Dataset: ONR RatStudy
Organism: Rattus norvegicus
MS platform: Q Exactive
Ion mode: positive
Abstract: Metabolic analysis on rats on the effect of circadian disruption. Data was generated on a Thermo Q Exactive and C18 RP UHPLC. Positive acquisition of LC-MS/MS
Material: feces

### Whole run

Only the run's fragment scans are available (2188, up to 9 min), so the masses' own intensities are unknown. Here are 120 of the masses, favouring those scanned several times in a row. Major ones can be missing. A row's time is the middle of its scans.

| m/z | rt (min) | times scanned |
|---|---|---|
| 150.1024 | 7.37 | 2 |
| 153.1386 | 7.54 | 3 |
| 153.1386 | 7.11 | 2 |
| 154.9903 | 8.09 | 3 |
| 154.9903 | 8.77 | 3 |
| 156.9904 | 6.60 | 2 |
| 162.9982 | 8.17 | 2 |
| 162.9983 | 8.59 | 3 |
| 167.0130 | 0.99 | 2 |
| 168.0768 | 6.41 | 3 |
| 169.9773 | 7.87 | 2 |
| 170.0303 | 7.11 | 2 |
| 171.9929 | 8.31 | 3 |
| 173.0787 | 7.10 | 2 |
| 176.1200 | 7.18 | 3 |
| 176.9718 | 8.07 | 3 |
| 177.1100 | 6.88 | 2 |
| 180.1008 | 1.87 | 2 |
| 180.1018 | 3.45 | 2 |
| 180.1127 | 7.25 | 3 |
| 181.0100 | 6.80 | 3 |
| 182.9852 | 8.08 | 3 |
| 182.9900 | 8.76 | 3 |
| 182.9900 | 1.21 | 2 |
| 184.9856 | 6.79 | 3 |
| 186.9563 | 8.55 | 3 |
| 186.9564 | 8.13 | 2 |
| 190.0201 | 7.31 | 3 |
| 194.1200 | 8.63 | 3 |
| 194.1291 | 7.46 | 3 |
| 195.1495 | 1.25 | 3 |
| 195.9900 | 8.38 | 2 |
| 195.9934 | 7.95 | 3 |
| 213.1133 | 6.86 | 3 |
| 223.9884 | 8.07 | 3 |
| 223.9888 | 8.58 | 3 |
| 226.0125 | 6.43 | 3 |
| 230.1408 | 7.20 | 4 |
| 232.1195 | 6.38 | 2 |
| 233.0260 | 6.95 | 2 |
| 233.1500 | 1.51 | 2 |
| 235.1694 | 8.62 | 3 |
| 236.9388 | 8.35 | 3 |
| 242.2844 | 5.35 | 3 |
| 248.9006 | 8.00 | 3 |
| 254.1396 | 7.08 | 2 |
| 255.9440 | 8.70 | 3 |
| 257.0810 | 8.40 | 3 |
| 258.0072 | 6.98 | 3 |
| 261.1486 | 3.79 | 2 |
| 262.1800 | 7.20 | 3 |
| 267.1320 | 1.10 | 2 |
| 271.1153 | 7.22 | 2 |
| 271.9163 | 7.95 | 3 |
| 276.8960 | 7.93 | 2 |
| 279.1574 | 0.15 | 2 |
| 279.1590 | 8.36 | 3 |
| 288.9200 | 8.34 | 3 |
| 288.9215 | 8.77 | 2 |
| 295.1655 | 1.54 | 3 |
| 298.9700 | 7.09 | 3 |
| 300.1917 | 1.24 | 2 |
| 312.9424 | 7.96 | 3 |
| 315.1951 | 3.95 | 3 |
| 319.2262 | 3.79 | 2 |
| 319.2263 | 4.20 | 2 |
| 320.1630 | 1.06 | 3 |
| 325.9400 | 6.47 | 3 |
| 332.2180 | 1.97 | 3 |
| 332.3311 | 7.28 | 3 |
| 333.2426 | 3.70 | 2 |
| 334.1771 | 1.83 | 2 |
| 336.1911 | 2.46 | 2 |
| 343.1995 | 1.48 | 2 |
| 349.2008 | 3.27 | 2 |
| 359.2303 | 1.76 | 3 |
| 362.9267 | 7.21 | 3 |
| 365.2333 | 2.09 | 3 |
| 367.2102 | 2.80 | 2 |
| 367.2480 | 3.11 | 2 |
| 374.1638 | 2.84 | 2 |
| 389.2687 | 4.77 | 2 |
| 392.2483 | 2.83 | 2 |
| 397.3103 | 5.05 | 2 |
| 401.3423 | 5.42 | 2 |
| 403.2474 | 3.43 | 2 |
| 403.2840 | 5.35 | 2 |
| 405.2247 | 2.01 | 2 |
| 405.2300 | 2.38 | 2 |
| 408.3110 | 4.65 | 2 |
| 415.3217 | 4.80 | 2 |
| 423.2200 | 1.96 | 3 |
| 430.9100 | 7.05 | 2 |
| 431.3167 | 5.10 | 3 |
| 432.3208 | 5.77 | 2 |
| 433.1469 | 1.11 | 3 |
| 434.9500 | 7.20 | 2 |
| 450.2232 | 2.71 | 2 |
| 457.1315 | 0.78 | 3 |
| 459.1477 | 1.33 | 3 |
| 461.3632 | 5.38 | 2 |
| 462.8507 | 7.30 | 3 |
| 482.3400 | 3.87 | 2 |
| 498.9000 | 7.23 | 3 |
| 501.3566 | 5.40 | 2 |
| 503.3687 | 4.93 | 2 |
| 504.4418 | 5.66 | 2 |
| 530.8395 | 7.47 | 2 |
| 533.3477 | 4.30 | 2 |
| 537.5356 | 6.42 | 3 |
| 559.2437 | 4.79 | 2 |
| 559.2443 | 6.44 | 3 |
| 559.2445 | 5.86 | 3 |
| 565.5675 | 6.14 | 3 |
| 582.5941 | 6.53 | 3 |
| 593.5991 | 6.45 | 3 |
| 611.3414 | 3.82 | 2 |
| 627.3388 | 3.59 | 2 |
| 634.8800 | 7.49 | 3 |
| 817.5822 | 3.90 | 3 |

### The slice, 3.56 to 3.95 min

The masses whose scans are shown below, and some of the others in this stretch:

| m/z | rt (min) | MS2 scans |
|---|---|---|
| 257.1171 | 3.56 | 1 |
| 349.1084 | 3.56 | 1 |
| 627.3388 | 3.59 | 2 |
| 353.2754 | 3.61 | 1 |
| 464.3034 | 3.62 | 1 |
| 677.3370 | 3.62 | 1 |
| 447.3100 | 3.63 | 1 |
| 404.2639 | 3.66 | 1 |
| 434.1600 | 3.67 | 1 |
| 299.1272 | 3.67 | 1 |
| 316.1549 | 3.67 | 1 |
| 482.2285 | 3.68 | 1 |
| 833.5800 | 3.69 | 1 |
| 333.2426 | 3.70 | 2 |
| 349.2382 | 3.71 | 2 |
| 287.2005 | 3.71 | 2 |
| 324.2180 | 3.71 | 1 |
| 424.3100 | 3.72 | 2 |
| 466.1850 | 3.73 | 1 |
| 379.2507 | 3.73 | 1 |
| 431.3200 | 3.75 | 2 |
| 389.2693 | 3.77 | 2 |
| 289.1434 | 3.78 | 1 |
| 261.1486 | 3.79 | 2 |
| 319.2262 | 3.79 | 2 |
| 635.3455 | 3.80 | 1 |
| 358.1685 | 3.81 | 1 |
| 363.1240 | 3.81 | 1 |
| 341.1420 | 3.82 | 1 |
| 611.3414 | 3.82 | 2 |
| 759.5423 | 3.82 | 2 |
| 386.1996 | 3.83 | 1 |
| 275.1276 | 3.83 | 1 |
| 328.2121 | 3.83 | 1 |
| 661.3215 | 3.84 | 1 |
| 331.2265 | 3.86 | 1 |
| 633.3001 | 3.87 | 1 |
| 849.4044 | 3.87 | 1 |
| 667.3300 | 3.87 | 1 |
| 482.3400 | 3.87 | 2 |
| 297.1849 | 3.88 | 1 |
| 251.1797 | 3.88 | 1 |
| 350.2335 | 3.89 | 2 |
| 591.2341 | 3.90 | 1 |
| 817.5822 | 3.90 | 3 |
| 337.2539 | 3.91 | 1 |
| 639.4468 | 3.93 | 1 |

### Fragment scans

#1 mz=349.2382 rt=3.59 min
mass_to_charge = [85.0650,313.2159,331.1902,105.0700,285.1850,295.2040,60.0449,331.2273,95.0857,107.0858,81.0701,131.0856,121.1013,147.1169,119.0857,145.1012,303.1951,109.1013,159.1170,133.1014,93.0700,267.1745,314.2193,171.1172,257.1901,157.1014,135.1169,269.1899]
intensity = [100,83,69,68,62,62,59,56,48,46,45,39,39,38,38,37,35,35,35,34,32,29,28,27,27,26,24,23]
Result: [M+H]+ of C21H32O4; a weak lead is Alfadolone, CC12CC(=O)C3C(CCC4CC(O)CCC43C)C1CCC2C(=O)CO or something close to it. Confidence 0.62.
Assigned peaks: m/z 331.2273 C21H31O3+ loss of H2O; m/z 313.2159 C21H29O2+ loss of 2 H2O; m/z 303.1951 C19H27O3+ loss of C2H6O; m/z 285.1850 C19H25O2+; m/z 269.1899 C19H25O+; m/z 267.1745 C19H23O+; m/z 257.1901 C18H25O+ loss of C3H8O3; m/z 171.1172 C13H15+; m/z 159.1170 C12H15+; m/z 157.1014 C12H13+; m/z 147.1169 C11H15+; m/z 145.1012 C11H13+; m/z 135.1169 C10H15+; m/z 133.1014 C10H13+; m/z 131.0856 C10H11+; m/z 121.1013 C9H13+; m/z 119.0857 C9H11+; m/z 109.1013 C8H13+; m/z 107.0858 C8H11+; m/z 105.0700 C8H9+; m/z 95.0857 C7H11+; m/z 93.0700 C7H9+; m/z 85.0650 C5H9O+; m/z 81.0701 C6H9+
Structure candidates, most likely first: Alfadolone, CC12CC(=O)C3C(CCC4CC(O)CCC43C)C1CCC2C(=O)CO as [M+H]+ 45%; CC(=O)C1CCC2C3CCC4CC(O)C(O)CC4(C)C3C(=O)CC12C as [M+H]+ 7%; CC(=O)C1(O)CCC2C3CCC4CC(O)CCC4(C)C3C(=O)CC21C as [M+H]+ 6%; CC12CCC(O)CC1CCC1C2C(O)CC2(C)C1CCC2(O)C(=O)CO as [M+H-H2O]+ 6%; none of these 36%

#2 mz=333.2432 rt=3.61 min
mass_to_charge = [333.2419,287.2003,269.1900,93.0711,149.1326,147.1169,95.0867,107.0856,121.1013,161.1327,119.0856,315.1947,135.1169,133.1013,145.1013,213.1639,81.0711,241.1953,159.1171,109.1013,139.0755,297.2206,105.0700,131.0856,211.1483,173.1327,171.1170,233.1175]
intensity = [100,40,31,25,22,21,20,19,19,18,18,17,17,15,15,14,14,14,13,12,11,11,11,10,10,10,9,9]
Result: Likely formula C21H32O3 ([M+H]+, ion C21H33O3+). Confidence 0.73. Class: Steroids and steroid derivatives.
Assigned peaks: m/z 333.2419 C21H33O3+ (precursor); m/z 297.2206 C21H29O+ loss of 2 H2O; m/z 287.2003 C19H27O2+ loss of C2H6O; m/z 269.1900 C19H25O+; m/z 241.1953 C18H25+ loss of C3H8O3; m/z 233.1175 C14H17O3+; m/z 213.1639 C16H21+; m/z 173.1327 C13H17+; m/z 171.1170 C13H15+; m/z 161.1327 C12H17+; m/z 159.1171 C12H15+; m/z 149.1326 C11H17+; m/z 147.1169 C11H15+; m/z 145.1013 C11H13+; m/z 139.0755 C8H11O2+; m/z 135.1169 C10H15+; m/z 133.1013 C10H13+; m/z 131.0856 C10H11+; m/z 121.1013 C9H13+; m/z 119.0856 C9H11+; m/z 109.1013 C8H13+; m/z 107.0856 C8H11+; m/z 105.0700 C8H9+
Structure candidates, most likely first: Alfaxalone, CC(=O)C1CCC2C3CCC4CC(O)CCC4(C)C3C(=O)CC12C as [M+H]+ 28%; CC(=O)C1=CC(O)C2C3CCC4CC(O)CCC4(C)C3CCC12C as [M+H]+ 10%; CC12CCC3C(CCC4CC(O)CCC43C)C1CC=C2C(=O)CO as [M+H]+ (in silico) 6%; Tetrahydrodeoxycortisol, CC12CCC(O)CC1CCC1C2CCC2(C)C1CCC2(O)C(=O)CO as [M+H-H2O]+ 6%; none of these 50%

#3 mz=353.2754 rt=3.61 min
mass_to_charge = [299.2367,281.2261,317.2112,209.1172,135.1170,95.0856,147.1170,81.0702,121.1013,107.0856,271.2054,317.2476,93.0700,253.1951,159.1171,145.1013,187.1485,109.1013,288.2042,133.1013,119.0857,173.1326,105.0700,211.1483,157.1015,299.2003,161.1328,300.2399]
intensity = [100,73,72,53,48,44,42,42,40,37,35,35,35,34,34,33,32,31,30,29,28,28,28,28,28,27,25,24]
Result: Small ions: 147.1170 C11H15+, 145.1013 C11H13+, 135.1170 C10H15+, 133.1013 C10H13+, 121.1013 C9H13+, 119.0857 C9H11+, 109.1013 C8H13+, 107.0856 C8H11+, 105.0700 C8H9+, 95.0856 C7H11+, 93.0700 C7H9+, 81.0702 C6H9+. Formula: undetermined. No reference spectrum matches.

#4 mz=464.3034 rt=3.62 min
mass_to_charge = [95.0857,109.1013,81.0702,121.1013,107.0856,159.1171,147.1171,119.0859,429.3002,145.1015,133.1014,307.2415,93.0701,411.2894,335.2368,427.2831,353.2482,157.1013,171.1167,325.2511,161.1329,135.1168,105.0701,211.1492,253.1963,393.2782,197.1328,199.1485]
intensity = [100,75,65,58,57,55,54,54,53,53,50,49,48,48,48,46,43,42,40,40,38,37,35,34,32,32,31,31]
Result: Composition C26H42NO6+; not identified further. Confidence 0.95.
Assigned peaks: m/z 353.2482 C24H33O2+; m/z 335.2368 C24H31O+; m/z 325.2511 C23H33O+; m/z 307.2415 C23H31+; m/z 253.1963 C19H25+; m/z 211.1492 C16H19+; m/z 199.1485 C15H19+; m/z 197.1328 C15H17+; m/z 171.1167 C13H15+; m/z 161.1329 C12H17+; m/z 159.1171 C12H15+; m/z 157.1013 C12H13+; m/z 147.1171 C11H15+; m/z 145.1015 C11H13+; m/z 135.1168 C10H15+; m/z 133.1014 C10H13+; m/z 121.1013 C9H13+; m/z 119.0859 C9H11+; m/z 109.1013 C8H13+; m/z 107.0856 C8H11+; m/z 105.0701 C8H9+; m/z 95.0857 C7H11+; m/z 93.0701 C7H9+; m/z 81.0702 C6H9+

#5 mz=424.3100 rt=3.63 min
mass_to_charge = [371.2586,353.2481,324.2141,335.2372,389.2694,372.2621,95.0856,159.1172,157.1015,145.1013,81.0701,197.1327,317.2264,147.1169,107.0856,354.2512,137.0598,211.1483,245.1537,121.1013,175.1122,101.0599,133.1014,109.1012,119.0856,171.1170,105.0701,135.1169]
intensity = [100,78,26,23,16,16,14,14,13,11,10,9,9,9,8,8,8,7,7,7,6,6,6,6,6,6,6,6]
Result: Small ions: 171.1170 C13H15+, 159.1172 C12H15+, 157.1015 C12H13+, 147.1169 C11H15+, 145.1013 C11H13+, 135.1169 C10H15+, 133.1014 C10H13+, 121.1013 C9H13+, 119.0856 C9H11+, 109.1012 C8H13+, 107.0856 C8H11+, 105.0701 C8H9+, 101.0599 C5H9O2+, 95.0856 C7H11+, 81.0701 C6H9+. Formula: undetermined. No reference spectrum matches.

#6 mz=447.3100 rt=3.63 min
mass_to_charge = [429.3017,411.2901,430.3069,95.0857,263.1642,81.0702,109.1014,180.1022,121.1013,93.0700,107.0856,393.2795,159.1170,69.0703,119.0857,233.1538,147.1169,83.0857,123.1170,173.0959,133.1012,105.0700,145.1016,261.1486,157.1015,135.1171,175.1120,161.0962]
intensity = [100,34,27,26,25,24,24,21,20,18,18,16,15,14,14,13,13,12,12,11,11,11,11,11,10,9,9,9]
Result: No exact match. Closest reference: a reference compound, CC(CCC(=O)O)C1CCC2C3CC(=O)C4CC(O)CCC4(C)C3CCC12C ([M+H]+ 391.2843), shifted by +56.0262 (+C3H4O). Formula C27H42O5, [M+H]+. Treat the relationship as a lead only.
Assigned peaks: m/z 429.3017 C27H41O4+ loss of H2O; m/z 411.2901 C27H39O3+ loss of 2 H2O; m/z 393.2795 C27H37O2+ loss of 3 H2O; m/z 233.1538 C15H21O2+; m/z 175.1120 C12H15O+; m/z 161.0962 C11H13O+; m/z 159.1170 C12H15+; m/z 157.1015 C12H13+; m/z 147.1169 C11H15+; m/z 145.1016 C11H13+; m/z 135.1171 C10H15+; m/z 133.1012 C10H13+; m/z 121.1013 C9H13+; m/z 119.0857 C9H11+; m/z 109.1014 C8H13+; m/z 107.0856 C8H11+; m/z 105.0700 C8H9+; m/z 95.0857 C7H11+; m/z 93.0700 C7H9+; m/z 83.0857 C6H11+; m/z 81.0702 C6H9+; m/z 69.0703 C5H9+

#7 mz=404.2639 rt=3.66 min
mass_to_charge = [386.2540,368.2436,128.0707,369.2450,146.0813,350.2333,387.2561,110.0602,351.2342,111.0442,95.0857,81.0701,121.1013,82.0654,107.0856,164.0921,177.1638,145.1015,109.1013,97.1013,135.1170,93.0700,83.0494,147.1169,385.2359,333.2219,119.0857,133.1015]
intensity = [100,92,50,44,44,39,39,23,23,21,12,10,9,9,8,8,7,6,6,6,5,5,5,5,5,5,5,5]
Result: C20H38NO7+ fits the precursor's mass; [M+H]+ of C20H37NO7. Structure not assigned.
Assigned peaks: m/z 386.2540 C20H36NO6+ loss of H2O; m/z 368.2436 C20H34NO5+ loss of 2 H2O; m/z 350.2333 C20H32NO4+ loss of 3 H2O; m/z 177.1638 C13H21+; m/z 164.0921 C6H14NO4+; m/z 147.1169 C11H15+; m/z 146.0813 C6H12NO3+; m/z 145.1015 C11H13+; m/z 135.1170 C10H15+; m/z 133.1015 C10H13+; m/z 128.0707 C6H10NO2+; m/z 121.1013 C9H13+; m/z 119.0857 C9H11+; m/z 111.0442 C6H7O2+; m/z 110.0602 C6H8NO+; m/z 109.1013 C8H13+; m/z 107.0856 C8H11+; m/z 97.1013 C7H13+; m/z 95.0857 C7H11+; m/z 93.0700 C7H9+; m/z 83.0494 C5H7O+; m/z 82.0654 C5H8N+; m/z 81.0701 C6H9+

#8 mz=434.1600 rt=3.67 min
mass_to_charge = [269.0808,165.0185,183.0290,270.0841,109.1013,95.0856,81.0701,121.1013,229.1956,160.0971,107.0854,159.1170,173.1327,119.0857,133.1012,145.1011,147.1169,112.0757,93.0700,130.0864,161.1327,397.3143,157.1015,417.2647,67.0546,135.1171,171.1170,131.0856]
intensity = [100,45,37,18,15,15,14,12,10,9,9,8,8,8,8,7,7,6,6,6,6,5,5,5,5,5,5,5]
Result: Small ions: 173.1327 C13H17+, 161.1327 C12H17+, 160.0971 C7H14NO3+, 159.1170 C12H15+, 157.1015 C12H13+, 147.1169 C11H15+, 145.1011 C11H13+, 133.1012 C10H13+, 121.1013 C9H13+, 119.0857 C9H11+, 109.1013 C8H13+, 107.0854 C8H11+, 95.0856 C7H11+, 93.0700 C7H9+, 81.0701 C6H9+. Tentative formulas, best first: C17H28N3O8S+ 0.10. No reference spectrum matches.

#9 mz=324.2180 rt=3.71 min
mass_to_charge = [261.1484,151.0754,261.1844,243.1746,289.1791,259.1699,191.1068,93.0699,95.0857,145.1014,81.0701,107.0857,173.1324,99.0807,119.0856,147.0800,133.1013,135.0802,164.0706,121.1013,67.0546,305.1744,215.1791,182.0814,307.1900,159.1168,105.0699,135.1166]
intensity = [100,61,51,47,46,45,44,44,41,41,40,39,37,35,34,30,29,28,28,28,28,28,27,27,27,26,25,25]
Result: Composition C18H30NO4+; not identified further. Confidence 0.99.
Assigned peaks: m/z 307.1900 C18H27O4+ loss of NH3; m/z 289.1791 C18H25O3+ loss of H2O + NH3; m/z 261.1844 C17H25O2+ loss of CH5NO2; m/z 261.1484 C16H21O3+; m/z 259.1699 C17H23O2+; m/z 243.1746 C17H23O+; m/z 215.1791 C16H23+; m/z 191.1068 C12H15O2+; m/z 182.0814 C9H12NO3+; m/z 173.1324 C13H17+; m/z 164.0706 C9H10NO2+; m/z 159.1168 C12H15+; m/z 151.0754 C9H11O2+; m/z 147.0800 C10H11O+; m/z 145.1014 C11H13+; m/z 135.1166 C10H15+; m/z 135.0802 C9H11O+; m/z 133.1013 C10H13+; m/z 121.1013 C9H13+; m/z 119.0856 C9H11+; m/z 107.0857 C8H11+; m/z 105.0699 C8H9+; m/z 99.0807 C6H11O+; m/z 95.0857 C7H11+; m/z 93.0699 C7H9+; m/z 81.0701 C6H9+; m/z 67.0546 C5H7+

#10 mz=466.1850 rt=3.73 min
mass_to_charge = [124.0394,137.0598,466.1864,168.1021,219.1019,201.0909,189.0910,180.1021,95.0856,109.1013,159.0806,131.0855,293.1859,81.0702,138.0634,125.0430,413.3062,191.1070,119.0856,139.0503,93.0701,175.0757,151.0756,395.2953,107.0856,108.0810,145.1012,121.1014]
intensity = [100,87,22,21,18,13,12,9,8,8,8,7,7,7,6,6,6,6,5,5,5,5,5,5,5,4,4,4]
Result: Likely formula C26H27NO7 ([M+H]+, ion C26H28NO7+). Confidence 0.94.
Assigned peaks: m/z 466.1864 C26H28NO7+ (precursor); m/z 219.1019 C13H15O3+; m/z 201.0909 C13H13O2+; m/z 191.1070 C12H15O2+; m/z 189.0910 C12H13O2+; m/z 180.1021 C10H14NO2+; m/z 175.0757 C11H11O2+; m/z 168.1021 C9H14NO2+; m/z 159.0806 C11H11O+; m/z 151.0756 C9H11O2+; m/z 145.1012 C11H13+; m/z 137.0598 C8H9O2+; m/z 131.0855 C10H11+; m/z 124.0394 C6H6NO2+; m/z 121.1014 C9H13+; m/z 119.0856 C9H11+; m/z 109.1013 C8H13+; m/z 108.0810 C7H10N+; m/z 107.0856 C8H11+; m/z 95.0856 C7H11+; m/z 93.0701 C7H9+; m/z 81.0702 C6H9+
Structure candidates for C26H27NO7 [M+H]+, most likely first: COc1cc(CC2COC(c3ccc(O)c(OC)c3)C2COC(=O)c2cccnc2)ccc1O (in silico) 13%; none of these 87%

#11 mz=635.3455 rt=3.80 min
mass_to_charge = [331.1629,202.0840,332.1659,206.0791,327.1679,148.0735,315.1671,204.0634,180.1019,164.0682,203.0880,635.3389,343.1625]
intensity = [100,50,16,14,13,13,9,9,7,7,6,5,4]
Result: Likely formula C33H48N4O7 ([M+Na]+, ion C33H48N4NaO7+). Another ion of the same compound would help confirm this. Confidence 0.73.
Assigned peaks: m/z 635.3389 C33H48N4NaO7+ (precursor); m/z 206.0791 C9H13NNaO3+; m/z 204.0634 C9H11NNaO3+; m/z 202.0840 C10H13NNaO2+; m/z 180.1019 C10H14NO2+; m/z 164.0682 C7H11NNaO2+; m/z 148.0735 C7H11NNaO+

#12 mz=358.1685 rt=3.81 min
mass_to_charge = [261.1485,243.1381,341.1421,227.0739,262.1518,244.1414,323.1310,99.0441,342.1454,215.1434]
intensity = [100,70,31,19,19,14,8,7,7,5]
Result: Likely formula C17H24O5S ([M+NH4]+, ion C17H28NO5S+). Confidence 0.97.
Assigned peaks: m/z 341.1421 C17H25O5S+ loss of NH3; m/z 323.1310 C17H23O4S+ loss of H2O + NH3; m/z 261.1485 C16H21O3+; m/z 243.1381 C16H19O2+; m/z 227.0739 C11H15O3S+; m/z 215.1434 C15H19O+; m/z 99.0441 C5H7O2+

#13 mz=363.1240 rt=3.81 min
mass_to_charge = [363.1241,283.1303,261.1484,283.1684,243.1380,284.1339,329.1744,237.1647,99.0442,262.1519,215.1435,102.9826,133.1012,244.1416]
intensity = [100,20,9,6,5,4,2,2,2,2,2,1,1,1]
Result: Elutes with scan 12, and together they fit one molecule, C17H24O5S, as [M+NH4]+ there and [M+Na]+ here. So this ion is probably C17H24NaO5S+.
Assigned peaks: m/z 363.1241 C17H24NaO5S+ (precursor); m/z 283.1684 C17H24NaO2+ loss of SO3; m/z 283.1303 C16H20NaO3+ loss of CH4O2S; m/z 261.1484 C16H21O3+; m/z 215.1435 C15H19O+; m/z 133.1012 C10H13+; m/z 102.9826 CH4NaO2S+; m/z 99.0442 C5H7O2+

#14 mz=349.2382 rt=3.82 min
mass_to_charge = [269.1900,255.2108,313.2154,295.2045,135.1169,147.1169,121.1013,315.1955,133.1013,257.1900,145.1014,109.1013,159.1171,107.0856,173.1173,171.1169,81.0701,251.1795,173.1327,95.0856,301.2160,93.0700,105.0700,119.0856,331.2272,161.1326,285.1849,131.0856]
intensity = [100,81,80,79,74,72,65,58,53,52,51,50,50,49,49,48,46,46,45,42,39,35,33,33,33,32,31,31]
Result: Composition C21H33O4+; not identified further. Confidence 1.00.
Assigned peaks: m/z 331.2272 C21H31O3+ loss of H2O; m/z 315.1955 C20H27O3+; m/z 313.2154 C21H29O2+ loss of 2 H2O; m/z 301.2160 C20H29O2+ loss of CH4O2; m/z 295.2045 C21H27O+ loss of 3 H2O; m/z 285.1849 C19H25O2+; m/z 269.1900 C19H25O+; m/z 257.1900 C18H25O+ loss of C3H8O3; m/z 255.2108 C19H27+ loss of C2H6O4; m/z 251.1795 C19H23+; m/z 173.1327 C13H17+; m/z 173.1173 C9H17O3+; m/z 171.1169 C13H15+; m/z 161.1326 C12H17+; m/z 159.1171 C12H15+; m/z 147.1169 C11H15+; m/z 145.1014 C11H13+; m/z 135.1169 C10H15+; m/z 133.1013 C10H13+; m/z 131.0856 C10H11+; m/z 121.1013 C9H13+; m/z 119.0856 C9H11+; m/z 109.1013 C8H13+; m/z 107.0856 C8H11+; m/z 105.0700 C8H9+; m/z 95.0856 C7H11+; m/z 93.0700 C7H9+; m/z 81.0701 C6H9+

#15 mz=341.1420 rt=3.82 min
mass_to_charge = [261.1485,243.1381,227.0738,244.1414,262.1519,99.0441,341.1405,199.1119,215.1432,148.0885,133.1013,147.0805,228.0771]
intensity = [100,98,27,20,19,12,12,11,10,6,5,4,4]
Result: Appears at about the same time as scan 12, and the two masses fit one molecule, C17H24O5S, as [M+NH4]+ there and [M+H]+ here. The ion is then C17H25O5S+.
Assigned peaks: m/z 341.1405 C17H25O5S+ (precursor); m/z 261.1485 C16H21O3+ loss of CH4O2S; m/z 243.1381 C16H19O2+; m/z 227.0738 C11H15O3S+; m/z 215.1432 C15H19O+; m/z 199.1119 C14H15O+; m/z 147.0805 C10H11O+; m/z 133.1013 C10H13+; m/z 99.0441 C5H7O2+

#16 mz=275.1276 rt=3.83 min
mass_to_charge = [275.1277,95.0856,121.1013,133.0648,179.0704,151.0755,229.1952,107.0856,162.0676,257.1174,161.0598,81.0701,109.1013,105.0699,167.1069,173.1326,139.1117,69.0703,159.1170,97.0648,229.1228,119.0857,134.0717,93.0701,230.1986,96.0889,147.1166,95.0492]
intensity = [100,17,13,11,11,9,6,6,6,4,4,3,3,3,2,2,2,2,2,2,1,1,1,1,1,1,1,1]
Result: Composition C16H19O4+; not identified further. Confidence 1.00.
Assigned peaks: m/z 275.1277 C16H19O4+ (precursor); m/z 257.1174 C16H17O3+ loss of H2O; m/z 229.1228 C15H17O2+ loss of CH2O2; m/z 179.0704 C10H11O3+ loss of C6H8O; m/z 173.1326 C13H17+; m/z 167.1069 C10H15O2+; m/z 162.0676 C10H10O2+•; m/z 161.0598 C10H9O2+; m/z 159.1170 C12H15+; m/z 151.0755 C9H11O2+; m/z 147.1166 C11H15+; m/z 139.1117 C9H15O+; m/z 133.0648 C9H9O+; m/z 121.1013 C9H13+; m/z 119.0857 C9H11+; m/z 109.1013 C8H13+; m/z 107.0856 C8H11+; m/z 105.0699 C8H9+; m/z 97.0648 C6H9O+; m/z 95.0856 C7H11+; m/z 95.0492 C6H7O+; m/z 93.0701 C7H9+; m/z 81.0701 C6H9+; m/z 69.0703 C5H9+

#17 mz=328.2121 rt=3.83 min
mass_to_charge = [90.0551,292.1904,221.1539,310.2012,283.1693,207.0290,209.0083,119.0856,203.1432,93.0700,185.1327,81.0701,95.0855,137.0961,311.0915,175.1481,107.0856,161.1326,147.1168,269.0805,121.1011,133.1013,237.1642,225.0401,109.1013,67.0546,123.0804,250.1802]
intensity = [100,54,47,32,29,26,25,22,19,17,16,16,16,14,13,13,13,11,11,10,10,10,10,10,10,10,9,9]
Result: Composition C17H30NO5+; not identified further. Confidence 1.00.
Assigned peaks: m/z 310.2012 C17H28NO4+ loss of H2O; m/z 292.1904 C17H26NO3+ loss of 2 H2O; m/z 250.1802 C15H24NO2+ loss of C2H6O3; m/z 221.1539 C14H21O2+; m/z 203.1432 C14H19O+; m/z 185.1327 C14H17+; m/z 175.1481 C13H19+; m/z 161.1326 C12H17+; m/z 147.1168 C11H15+; m/z 137.0961 C9H13O+; m/z 133.1013 C10H13+; m/z 123.0804 C8H11O+; m/z 121.1011 C9H13+; m/z 119.0856 C9H11+; m/z 109.1013 C8H13+; m/z 107.0856 C8H11+; m/z 95.0855 C7H11+; m/z 93.0700 C7H9+; m/z 90.0551 C3H8NO2+; m/z 81.0701 C6H9+; m/z 67.0546 C5H7+

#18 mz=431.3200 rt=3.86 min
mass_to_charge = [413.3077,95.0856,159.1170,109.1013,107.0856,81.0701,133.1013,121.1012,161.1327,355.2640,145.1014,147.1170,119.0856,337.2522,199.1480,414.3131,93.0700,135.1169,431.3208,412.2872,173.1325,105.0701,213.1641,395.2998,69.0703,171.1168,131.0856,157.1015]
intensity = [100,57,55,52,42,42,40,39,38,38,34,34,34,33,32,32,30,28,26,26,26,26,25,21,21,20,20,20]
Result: Mass differences fit 2 H2O to 395.2998. Small ions: 173.1325 C13H17+, 171.1168 C13H15+, 161.1327 C12H17+, 159.1170 C12H15+, 157.1015 C12H13+, 147.1170 C11H15+, 145.1014 C11H13+, 135.1169 C10H15+, 133.1013 C10H13+, 131.0856 C10H11+, 121.1012 C9H13+, 119.0856 C9H11+, 109.1013 C8H13+, 107.0856 C8H11+, 105.0701 C8H9+, 95.0856 C7H11+, 93.0700 C7H9+, 81.0701 C6H9+, 69.0703 C5H9+. Tentative formulas, best first: C24H47O4S+ 0.17. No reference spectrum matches.

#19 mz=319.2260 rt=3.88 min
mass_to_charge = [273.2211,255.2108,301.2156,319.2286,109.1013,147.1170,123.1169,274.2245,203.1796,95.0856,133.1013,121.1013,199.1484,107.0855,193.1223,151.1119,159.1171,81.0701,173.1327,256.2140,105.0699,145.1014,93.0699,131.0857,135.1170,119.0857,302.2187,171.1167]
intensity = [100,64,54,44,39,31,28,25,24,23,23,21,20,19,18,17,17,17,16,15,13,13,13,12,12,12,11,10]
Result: Composition C20H31O3+; not identified further. Confidence 1.00. Class: Prenol lipids.
Assigned peaks: m/z 319.2286 C20H31O3+ (precursor); m/z 301.2156 C20H29O2+ loss of H2O; m/z 273.2211 C19H29O+ loss of CH2O2; m/z 255.2108 C19H27+ loss of CH2O2 + H2O; m/z 203.1796 C15H23+; m/z 199.1484 C15H19+; m/z 193.1223 C12H17O2+; m/z 173.1327 C13H17+; m/z 171.1167 C13H15+; m/z 159.1171 C12H15+; m/z 151.1119 C10H15O+; m/z 147.1170 C11H15+; m/z 145.1014 C11H13+; m/z 135.1170 C10H15+; m/z 133.1013 C10H13+; m/z 131.0857 C10H11+; m/z 123.1169 C9H15+; m/z 121.1013 C9H13+; m/z 119.0857 C9H11+; m/z 109.1013 C8H13+; m/z 107.0855 C8H11+; m/z 105.0699 C8H9+; m/z 95.0856 C7H11+; m/z 93.0699 C7H9+; m/z 81.0701 C6H9+

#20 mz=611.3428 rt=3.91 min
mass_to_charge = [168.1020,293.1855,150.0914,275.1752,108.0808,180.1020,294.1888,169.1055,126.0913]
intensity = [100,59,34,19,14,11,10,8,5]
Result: Tentative composition C33H47N4O7+. This scan alone may not settle the call. Confidence 0.84.
Assigned peaks: m/z 293.1855 C16H25N2O3+; m/z 275.1752 C16H23N2O2+; m/z 180.1020 C10H14NO2+; m/z 168.1020 C9H14NO2+; m/z 150.0914 C9H12NO+; m/z 126.0913 C7H12NO+; m/z 108.0808 C7H10N+

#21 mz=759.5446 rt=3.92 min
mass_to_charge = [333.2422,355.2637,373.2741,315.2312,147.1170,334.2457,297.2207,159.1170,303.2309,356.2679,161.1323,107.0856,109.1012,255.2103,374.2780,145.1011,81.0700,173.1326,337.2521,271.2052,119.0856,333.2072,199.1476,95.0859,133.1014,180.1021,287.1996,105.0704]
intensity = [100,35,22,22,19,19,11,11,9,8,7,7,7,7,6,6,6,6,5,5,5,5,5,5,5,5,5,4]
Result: Small ions: 173.1326 C13H17+, 161.1323 C12H17+, 159.1170 C12H15+, 147.1170 C11H15+, 145.1011 C11H13+, 119.0856 C9H11+, 109.1012 C8H13+, 107.0856 C8H11+, 95.0859 C7H11+, 81.0700 C6H9+. Formula: undetermined. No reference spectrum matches.

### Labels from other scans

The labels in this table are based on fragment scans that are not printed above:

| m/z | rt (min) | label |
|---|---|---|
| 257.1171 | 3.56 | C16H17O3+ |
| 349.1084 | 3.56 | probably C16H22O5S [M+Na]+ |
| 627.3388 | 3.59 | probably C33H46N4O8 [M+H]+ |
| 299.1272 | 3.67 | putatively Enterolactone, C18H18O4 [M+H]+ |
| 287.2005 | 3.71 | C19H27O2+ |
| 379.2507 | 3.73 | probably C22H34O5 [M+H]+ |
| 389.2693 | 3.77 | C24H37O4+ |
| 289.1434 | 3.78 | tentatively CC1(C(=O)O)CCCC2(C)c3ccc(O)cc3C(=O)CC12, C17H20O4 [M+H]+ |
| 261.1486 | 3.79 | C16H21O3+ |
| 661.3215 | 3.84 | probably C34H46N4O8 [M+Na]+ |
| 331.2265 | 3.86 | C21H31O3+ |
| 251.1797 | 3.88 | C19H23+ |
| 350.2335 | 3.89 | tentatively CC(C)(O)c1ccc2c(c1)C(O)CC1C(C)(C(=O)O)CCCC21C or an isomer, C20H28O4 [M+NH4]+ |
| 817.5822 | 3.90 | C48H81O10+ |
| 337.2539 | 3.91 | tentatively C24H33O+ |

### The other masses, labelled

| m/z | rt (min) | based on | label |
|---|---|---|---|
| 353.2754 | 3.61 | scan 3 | unassigned |
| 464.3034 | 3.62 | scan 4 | C26H42NO6+ |
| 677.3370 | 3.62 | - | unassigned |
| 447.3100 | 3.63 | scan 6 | probably C27H42O5 [M+H]+ |
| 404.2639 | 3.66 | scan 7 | probably C20H37NO7 [M+H]+ |
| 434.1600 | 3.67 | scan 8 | unassigned |
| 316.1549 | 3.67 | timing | probably [M+NH4]+ of the molecule that gives 299.1272 (putatively Enterolactone) |
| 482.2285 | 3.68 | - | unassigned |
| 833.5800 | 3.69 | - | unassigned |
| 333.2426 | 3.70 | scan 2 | probably C21H32O3 [M+H]+ |
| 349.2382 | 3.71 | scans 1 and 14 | tentatively Alfadolone or an isomer, C21H32O4 [M+H]+ |
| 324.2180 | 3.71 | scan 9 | C18H30NO4+ |
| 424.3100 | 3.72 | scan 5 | unassigned |
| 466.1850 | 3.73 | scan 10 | probably C26H27NO7 [M+H]+ |
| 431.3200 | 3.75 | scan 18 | unassigned |
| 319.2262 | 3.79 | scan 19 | C20H31O3+ |
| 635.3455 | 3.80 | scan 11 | probably C33H48N4O7 [M+Na]+ |
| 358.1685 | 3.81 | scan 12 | probably C17H24O5S [M+NH4]+ |
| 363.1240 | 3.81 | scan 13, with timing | probably [M+Na]+ of the molecule that gives 358.1685 (C17H24O5S) |
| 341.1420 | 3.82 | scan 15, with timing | probably [M+H]+ of the molecule that gives 358.1685 (C17H24O5S) |
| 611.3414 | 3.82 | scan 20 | tentatively C33H47N4O7+ |
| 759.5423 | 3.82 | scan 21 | unassigned |
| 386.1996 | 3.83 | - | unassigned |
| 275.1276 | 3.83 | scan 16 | C16H19O4+ |
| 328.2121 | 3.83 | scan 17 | C17H30NO5+ |
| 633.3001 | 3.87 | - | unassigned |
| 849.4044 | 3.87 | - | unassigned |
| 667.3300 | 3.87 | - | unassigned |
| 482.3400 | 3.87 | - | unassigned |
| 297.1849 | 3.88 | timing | probably [M+H-2H2O]+ of the molecule that gives 350.2335 (C20H28O4) |
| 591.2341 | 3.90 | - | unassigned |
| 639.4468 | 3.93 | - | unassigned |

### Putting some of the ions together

- At 3.67 min, 2 masses probably come from one molecule, putatively Enterolactone (C18H18O4): 299.1272 [M+H]+ and 316.1549 [M+NH4]+.
- At 3.81 min, 3 masses probably come from one molecule, C17H24O5S: 358.1685 [M+NH4]+, 341.1420 [M+H]+ and 363.1240 [M+Na]+.
- At 3.89 min, 2 masses probably come from one molecule, tentatively CC(C)(O)c1ccc2c(c1)C(O)CC1C(C)(C(=O)O)CCCC21C or an isomer (C20H28O4): 350.2335 [M+NH4]+ and 297.1849 [M+H-2H2O]+.